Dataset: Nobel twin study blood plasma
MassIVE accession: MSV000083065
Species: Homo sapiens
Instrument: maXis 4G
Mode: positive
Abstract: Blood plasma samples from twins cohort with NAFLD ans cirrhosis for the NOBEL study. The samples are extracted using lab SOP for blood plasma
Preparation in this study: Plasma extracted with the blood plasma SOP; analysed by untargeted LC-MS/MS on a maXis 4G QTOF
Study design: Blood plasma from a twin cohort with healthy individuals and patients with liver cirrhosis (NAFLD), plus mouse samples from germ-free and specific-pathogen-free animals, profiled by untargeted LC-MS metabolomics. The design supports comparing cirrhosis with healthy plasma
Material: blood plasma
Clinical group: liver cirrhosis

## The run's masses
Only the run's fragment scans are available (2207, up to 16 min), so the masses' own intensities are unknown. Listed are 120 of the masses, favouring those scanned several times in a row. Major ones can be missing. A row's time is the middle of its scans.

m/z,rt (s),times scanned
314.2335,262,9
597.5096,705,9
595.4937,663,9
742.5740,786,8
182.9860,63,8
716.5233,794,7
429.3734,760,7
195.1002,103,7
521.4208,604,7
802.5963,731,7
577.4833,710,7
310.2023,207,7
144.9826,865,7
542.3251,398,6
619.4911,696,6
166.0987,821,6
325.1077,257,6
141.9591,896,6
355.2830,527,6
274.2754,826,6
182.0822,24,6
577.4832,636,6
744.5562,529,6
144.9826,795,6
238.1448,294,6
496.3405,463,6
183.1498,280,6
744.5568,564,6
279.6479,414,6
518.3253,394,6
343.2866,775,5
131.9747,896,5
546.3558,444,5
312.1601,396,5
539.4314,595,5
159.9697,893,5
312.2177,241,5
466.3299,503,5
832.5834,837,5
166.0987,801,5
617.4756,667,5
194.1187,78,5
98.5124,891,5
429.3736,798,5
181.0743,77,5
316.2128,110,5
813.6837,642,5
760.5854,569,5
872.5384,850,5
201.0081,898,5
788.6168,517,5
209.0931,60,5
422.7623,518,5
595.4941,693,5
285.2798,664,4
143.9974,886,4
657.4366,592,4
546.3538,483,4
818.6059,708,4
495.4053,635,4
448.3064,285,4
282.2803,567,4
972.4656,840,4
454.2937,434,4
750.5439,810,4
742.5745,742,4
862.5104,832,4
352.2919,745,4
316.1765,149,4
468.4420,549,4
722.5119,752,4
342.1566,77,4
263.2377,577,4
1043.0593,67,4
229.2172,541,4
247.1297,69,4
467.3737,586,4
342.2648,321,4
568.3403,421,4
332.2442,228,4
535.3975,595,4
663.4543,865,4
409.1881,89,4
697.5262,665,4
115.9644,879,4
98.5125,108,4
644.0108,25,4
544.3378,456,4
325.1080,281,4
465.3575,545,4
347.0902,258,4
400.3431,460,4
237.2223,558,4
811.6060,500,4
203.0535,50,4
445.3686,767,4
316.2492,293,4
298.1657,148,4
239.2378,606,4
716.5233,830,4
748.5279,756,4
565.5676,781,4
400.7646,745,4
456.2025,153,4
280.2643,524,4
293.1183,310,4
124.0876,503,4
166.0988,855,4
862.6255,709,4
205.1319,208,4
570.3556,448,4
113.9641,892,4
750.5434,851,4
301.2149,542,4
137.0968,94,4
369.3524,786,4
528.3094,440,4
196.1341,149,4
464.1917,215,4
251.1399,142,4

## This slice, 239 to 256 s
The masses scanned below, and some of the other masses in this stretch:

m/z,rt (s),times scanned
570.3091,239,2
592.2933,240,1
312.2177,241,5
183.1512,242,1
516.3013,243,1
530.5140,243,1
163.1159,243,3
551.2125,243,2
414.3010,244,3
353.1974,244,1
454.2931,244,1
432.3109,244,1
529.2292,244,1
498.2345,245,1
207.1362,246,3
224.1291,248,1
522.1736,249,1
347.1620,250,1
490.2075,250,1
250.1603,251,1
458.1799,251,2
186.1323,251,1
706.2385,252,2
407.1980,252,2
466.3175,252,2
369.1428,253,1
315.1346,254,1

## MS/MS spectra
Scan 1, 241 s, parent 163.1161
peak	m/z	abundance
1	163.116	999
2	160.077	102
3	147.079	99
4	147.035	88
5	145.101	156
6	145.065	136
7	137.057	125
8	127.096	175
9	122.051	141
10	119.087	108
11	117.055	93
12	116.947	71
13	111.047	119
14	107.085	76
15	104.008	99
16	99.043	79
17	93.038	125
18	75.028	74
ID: Best ion formula, uncertain: C8H19OS+. A better scan would help confirm this.

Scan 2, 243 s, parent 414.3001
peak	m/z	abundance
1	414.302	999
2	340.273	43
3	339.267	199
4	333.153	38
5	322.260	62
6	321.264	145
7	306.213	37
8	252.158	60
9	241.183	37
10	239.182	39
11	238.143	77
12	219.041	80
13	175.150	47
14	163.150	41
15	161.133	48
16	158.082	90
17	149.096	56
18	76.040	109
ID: Ion formula C26H40NO3+; adduct and structure open.

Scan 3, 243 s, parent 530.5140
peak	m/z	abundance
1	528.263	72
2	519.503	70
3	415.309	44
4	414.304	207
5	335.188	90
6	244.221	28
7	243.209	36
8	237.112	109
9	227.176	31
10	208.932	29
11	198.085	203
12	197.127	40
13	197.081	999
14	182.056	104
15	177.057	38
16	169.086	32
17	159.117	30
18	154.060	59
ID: Ranked ion formulas (unconfirmed): C32H68NO4+, score 0.13.

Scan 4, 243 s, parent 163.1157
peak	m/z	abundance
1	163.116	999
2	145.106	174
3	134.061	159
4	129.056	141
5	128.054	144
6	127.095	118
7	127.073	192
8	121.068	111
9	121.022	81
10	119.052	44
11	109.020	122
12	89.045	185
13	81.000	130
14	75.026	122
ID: Best ion formula, uncertain: C8H19OS+. A better scan would help confirm this.

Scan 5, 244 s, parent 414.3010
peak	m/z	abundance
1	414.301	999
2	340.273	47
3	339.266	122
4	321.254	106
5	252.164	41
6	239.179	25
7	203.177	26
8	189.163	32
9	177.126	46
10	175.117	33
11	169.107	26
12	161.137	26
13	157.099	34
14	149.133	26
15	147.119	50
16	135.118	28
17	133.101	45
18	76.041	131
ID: Ion formula C26H40NO3+; adduct and structure open.

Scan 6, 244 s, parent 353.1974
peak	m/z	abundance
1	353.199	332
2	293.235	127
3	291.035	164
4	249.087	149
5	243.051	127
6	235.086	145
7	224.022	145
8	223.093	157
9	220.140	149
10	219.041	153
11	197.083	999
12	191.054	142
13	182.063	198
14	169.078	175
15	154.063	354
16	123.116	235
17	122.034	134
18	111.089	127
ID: Best ion formula, uncertain: C19H29O6+. A better scan would help confirm this. Much of the strong signal is not assigned to this ion.

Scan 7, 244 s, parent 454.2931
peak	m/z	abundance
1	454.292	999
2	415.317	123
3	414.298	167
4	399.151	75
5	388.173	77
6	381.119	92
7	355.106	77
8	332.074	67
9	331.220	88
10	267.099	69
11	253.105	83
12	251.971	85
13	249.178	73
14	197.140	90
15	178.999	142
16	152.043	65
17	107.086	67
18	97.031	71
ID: Ion formula C26H41NNaO4+; adduct and structure open. Another ion of the same compound would help confirm this.

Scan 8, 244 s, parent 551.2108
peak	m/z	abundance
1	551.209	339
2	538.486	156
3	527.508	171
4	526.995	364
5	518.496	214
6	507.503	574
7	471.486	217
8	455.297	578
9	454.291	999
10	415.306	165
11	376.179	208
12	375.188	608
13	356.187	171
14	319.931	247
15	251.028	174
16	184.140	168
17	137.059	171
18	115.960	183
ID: Best ion formula, uncertain: C25H36NaO12+. A better scan would help confirm this. Much of the strong signal is not assigned to this ion.

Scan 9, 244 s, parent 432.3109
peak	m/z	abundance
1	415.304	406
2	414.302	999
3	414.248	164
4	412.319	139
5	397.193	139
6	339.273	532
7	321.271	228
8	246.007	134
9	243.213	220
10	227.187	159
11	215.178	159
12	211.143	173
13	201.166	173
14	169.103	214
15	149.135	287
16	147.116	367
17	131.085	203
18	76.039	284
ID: Ion formula C26H42NO4+; adduct and structure open. Much of the strong signal is not assigned to this ion.

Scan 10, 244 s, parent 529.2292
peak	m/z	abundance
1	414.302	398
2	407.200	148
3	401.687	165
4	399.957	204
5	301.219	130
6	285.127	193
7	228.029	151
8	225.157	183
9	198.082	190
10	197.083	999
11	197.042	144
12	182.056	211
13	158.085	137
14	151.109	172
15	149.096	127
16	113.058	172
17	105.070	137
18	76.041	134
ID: Best ion formula, uncertain: C25H37O12+. Another ion of the same compound would help confirm this. Much of the strong signal is not assigned to this ion.

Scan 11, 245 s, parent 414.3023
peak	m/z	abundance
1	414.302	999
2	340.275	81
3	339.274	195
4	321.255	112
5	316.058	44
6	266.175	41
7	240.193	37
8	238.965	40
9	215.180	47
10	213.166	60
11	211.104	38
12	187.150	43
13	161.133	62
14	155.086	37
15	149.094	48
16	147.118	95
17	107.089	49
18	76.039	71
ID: Ion formula C26H40NO3+; adduct and structure open.

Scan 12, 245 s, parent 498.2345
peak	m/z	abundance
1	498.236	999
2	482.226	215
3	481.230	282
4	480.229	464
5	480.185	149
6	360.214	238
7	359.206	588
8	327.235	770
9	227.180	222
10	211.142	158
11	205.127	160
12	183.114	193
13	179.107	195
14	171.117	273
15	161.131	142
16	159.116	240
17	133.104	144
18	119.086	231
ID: Low-mass fragments fit 171.117 C13H15+, 119.086 C9H11+.

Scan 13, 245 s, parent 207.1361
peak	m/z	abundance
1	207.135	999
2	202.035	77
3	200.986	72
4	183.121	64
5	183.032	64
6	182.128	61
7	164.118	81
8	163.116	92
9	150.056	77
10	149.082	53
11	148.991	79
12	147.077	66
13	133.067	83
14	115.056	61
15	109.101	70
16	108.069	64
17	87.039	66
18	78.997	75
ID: Best ion formula, uncertain: C11H20NaO2+. Another ion of the same compound would help confirm this.

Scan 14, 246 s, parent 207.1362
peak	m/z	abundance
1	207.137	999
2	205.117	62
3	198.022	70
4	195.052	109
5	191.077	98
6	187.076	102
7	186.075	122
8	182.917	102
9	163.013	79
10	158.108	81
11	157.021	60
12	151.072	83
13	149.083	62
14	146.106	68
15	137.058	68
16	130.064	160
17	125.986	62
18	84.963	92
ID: Best ion formula, uncertain: C11H20NaO2+. Another ion of the same compound would help confirm this.

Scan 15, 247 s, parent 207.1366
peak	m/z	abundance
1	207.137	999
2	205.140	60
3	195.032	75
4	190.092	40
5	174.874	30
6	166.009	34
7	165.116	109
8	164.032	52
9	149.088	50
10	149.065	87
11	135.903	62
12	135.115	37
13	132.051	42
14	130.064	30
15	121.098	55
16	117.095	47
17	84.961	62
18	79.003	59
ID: Best ion formula, uncertain: C11H20NaO2+. Another ion of the same compound would help confirm this.

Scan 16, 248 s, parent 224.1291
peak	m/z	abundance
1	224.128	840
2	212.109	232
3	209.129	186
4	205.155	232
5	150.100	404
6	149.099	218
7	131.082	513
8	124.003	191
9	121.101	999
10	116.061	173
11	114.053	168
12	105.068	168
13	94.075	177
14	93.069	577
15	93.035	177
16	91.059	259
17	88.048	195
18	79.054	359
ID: Ion formula C12H18NO3+; adduct and structure open. Much of the strong signal is not assigned to this ion.

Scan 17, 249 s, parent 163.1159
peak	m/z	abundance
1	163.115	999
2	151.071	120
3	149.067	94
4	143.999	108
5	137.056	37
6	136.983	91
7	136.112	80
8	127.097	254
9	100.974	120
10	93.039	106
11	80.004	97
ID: Best ion formula, uncertain: C8H19OS+. A better scan would help confirm this.

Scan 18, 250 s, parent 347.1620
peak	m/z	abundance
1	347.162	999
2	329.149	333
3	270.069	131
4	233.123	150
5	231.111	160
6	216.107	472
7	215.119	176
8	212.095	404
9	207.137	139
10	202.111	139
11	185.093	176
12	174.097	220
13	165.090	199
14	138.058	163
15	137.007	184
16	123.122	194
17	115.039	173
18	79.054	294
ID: Ion formula C18H23N2O5+; adduct and structure open. A better scan would help confirm this.

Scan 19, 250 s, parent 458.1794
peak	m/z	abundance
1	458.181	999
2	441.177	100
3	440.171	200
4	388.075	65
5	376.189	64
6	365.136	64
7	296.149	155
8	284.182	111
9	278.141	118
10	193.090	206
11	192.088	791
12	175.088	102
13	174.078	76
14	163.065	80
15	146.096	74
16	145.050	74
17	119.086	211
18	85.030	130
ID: Best ion formula, uncertain: C20H24N7O6+.
Chance of each structure for C20H23N7O6 [M+H]+:
5-Methyldihydrofolic acid, CN1C(CNc2ccc(C(=O)NC(CCC(=O)O)C(=O)O)cc2)=CNc2[nH]c(N)nc(=O)c21, p=39%
other, p=61%
Assigned peaks:
85.030 C4H5O2+
119.086 C9H11+
145.050 C6H9O4+
146.096 C10H12N+
175.088 C10H11N2O+
365.136 C18H17N6O3+ (C2H7NO3 lost)
440.171 C20H22N7O5+ (H2O lost)
458.181 precursor

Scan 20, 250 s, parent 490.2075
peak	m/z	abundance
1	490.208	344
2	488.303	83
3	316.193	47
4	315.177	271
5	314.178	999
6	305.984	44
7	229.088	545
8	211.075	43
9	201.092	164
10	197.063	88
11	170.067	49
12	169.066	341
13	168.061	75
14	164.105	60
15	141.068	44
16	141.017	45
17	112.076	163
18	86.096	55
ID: Likely formula C25H31NO9 ([M+H]+, ion C25H32NO9+).
Chance of each structure for C25H31NO9 [M+H]+:
COc1cc(C=CC=CC=CC(=O)N2CCCCC2)ccc1OC1OC(C(=O)O)C(O)C(O)C1O (in silico), p=15%
other, p=85%
Assigned peaks:
86.096 C5H12N+
112.076 C6H10NO+
169.066 C12H9O+
201.092 C13H13O2+
211.075 C14H11O2+
229.088 C14H13O3+
314.178 C19H24NO3+
315.177 C23H23O+
316.193 C19H26NO3+
490.208 precursor

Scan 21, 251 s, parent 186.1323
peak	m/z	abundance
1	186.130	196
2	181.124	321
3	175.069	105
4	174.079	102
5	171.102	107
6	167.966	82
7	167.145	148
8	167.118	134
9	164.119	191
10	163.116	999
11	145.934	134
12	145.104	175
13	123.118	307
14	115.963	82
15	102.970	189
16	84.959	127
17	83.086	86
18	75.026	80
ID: Low-mass fragments fit 123.118 C9H15+, 83.086 C6H11+.

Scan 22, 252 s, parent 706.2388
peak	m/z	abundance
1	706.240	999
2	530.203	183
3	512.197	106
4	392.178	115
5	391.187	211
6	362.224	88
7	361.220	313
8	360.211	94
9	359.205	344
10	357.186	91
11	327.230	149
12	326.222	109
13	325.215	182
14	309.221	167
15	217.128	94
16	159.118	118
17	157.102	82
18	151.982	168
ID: Losses from the precursor: C6H8O6 to 530.203. Low-mass fragments fit 159.118 C12H15+, 157.102 C12H13+.

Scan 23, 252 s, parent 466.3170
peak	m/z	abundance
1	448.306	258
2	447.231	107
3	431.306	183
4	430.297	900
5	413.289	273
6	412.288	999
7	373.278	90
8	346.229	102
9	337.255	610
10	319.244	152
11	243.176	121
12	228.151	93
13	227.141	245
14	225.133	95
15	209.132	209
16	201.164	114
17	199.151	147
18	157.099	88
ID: Formula C26H43NO6, ion [M+H]+. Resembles glycocholic acid (CC(CCC(=O)NCC(=O)O)C1CCC2C3C(O)CC4CC(O)CCC4(C)C3CC(O)C12C) but not peak for peak; possibly an isomer.
Assigned peaks:
201.164 C15H21+
209.132 C16H17+
243.176 C17H23O+
319.244 C24H31+
337.255 C24H33O+
412.288 C26H38NO3+ (3 H2O lost)
430.297 C26H40NO4+ (2 H2O lost)
448.306 C26H42NO5+ (H2O lost)

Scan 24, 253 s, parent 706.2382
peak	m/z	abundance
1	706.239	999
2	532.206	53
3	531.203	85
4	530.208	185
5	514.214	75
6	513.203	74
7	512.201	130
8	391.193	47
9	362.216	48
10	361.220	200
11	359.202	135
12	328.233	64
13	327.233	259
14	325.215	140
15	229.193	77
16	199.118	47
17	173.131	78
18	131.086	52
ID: Losses from the precursor: C6H8O6 to 530.208. Low-mass fragments fit 131.086 C10H11+.

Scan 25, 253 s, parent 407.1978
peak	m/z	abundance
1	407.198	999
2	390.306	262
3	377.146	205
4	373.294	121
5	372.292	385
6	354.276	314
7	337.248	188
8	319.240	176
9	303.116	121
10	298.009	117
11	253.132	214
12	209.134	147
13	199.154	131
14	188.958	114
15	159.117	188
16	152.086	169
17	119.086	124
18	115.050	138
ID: Best ion formula, uncertain: C24H27N2O4+. A better scan would help confirm this. Much of the strong signal is not assigned to this ion.

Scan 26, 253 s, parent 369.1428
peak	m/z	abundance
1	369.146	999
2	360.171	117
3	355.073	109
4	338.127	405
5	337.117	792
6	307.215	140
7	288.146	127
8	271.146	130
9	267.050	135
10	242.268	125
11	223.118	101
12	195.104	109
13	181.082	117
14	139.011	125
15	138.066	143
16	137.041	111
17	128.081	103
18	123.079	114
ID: Best ion formula, uncertain: C18H22N2NaO5+. Another ion of the same compound would help confirm this.
Assigned peaks:
123.079 C6H12NaO+
139.011 C3H4N2NaO3+
181.082 C5H13N2O5+
195.104 C11H15O3+
271.146 C16H19N2O2+ (C2H3NaO3 lost)
337.117 C17H18N2NaO4+ (CH4O lost)
369.146 precursor

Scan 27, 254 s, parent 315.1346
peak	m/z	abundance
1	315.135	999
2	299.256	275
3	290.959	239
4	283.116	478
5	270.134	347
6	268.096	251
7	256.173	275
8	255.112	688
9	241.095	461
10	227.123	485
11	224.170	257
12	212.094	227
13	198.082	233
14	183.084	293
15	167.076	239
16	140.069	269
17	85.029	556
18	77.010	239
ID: Likely formula C17H18N2O4 ([M+H]+, ion C17H19N2O4+).

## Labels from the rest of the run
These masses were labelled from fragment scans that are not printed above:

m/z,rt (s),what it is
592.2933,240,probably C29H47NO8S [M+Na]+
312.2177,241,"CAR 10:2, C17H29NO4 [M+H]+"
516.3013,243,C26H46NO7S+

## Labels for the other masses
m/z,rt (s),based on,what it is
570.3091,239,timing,probably [M+H]+ of the molecule that gives 592.2933 (C29H47NO8S)
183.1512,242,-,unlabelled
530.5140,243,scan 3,unlabelled
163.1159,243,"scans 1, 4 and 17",tentatively C8H19OS+
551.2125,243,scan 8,tentatively C25H36NaO12+ (the spectrum may be mixed)
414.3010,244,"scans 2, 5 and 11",probably C26H40NO3+
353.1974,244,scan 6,tentatively C19H29O6+ (the spectrum may be mixed)
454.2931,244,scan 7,probably C26H41NNaO4+
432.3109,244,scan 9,probably C26H42NO4+ (the spectrum may be mixed)
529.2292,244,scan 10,tentatively C25H37O12+ (the spectrum may be mixed)
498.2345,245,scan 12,unlabelled
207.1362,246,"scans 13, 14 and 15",tentatively C11H20NaO2+
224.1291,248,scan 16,probably C12H18NO3+ (the spectrum may be mixed)
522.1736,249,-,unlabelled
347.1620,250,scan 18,probably C18H23N2O5+
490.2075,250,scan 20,probably C25H31NO9 [M+H]+
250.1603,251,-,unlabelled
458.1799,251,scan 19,tentatively C20H24N7O6+
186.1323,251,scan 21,unlabelled
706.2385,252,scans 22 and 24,unlabelled
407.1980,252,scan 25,tentatively C24H27N2O4+ (the spectrum may be mixed)
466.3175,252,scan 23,"tentatively glycocholic acid or an isomer, C26H43NO6 [M+H]+"
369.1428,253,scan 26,tentatively C18H22N2NaO5+
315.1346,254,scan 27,probably C17H18N2O4 [M+H]+

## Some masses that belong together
- At 240 s, 2 masses probably come from one molecule, C29H47NO8S: 592.2933 [M+Na]+ and 570.3091 [M+H]+.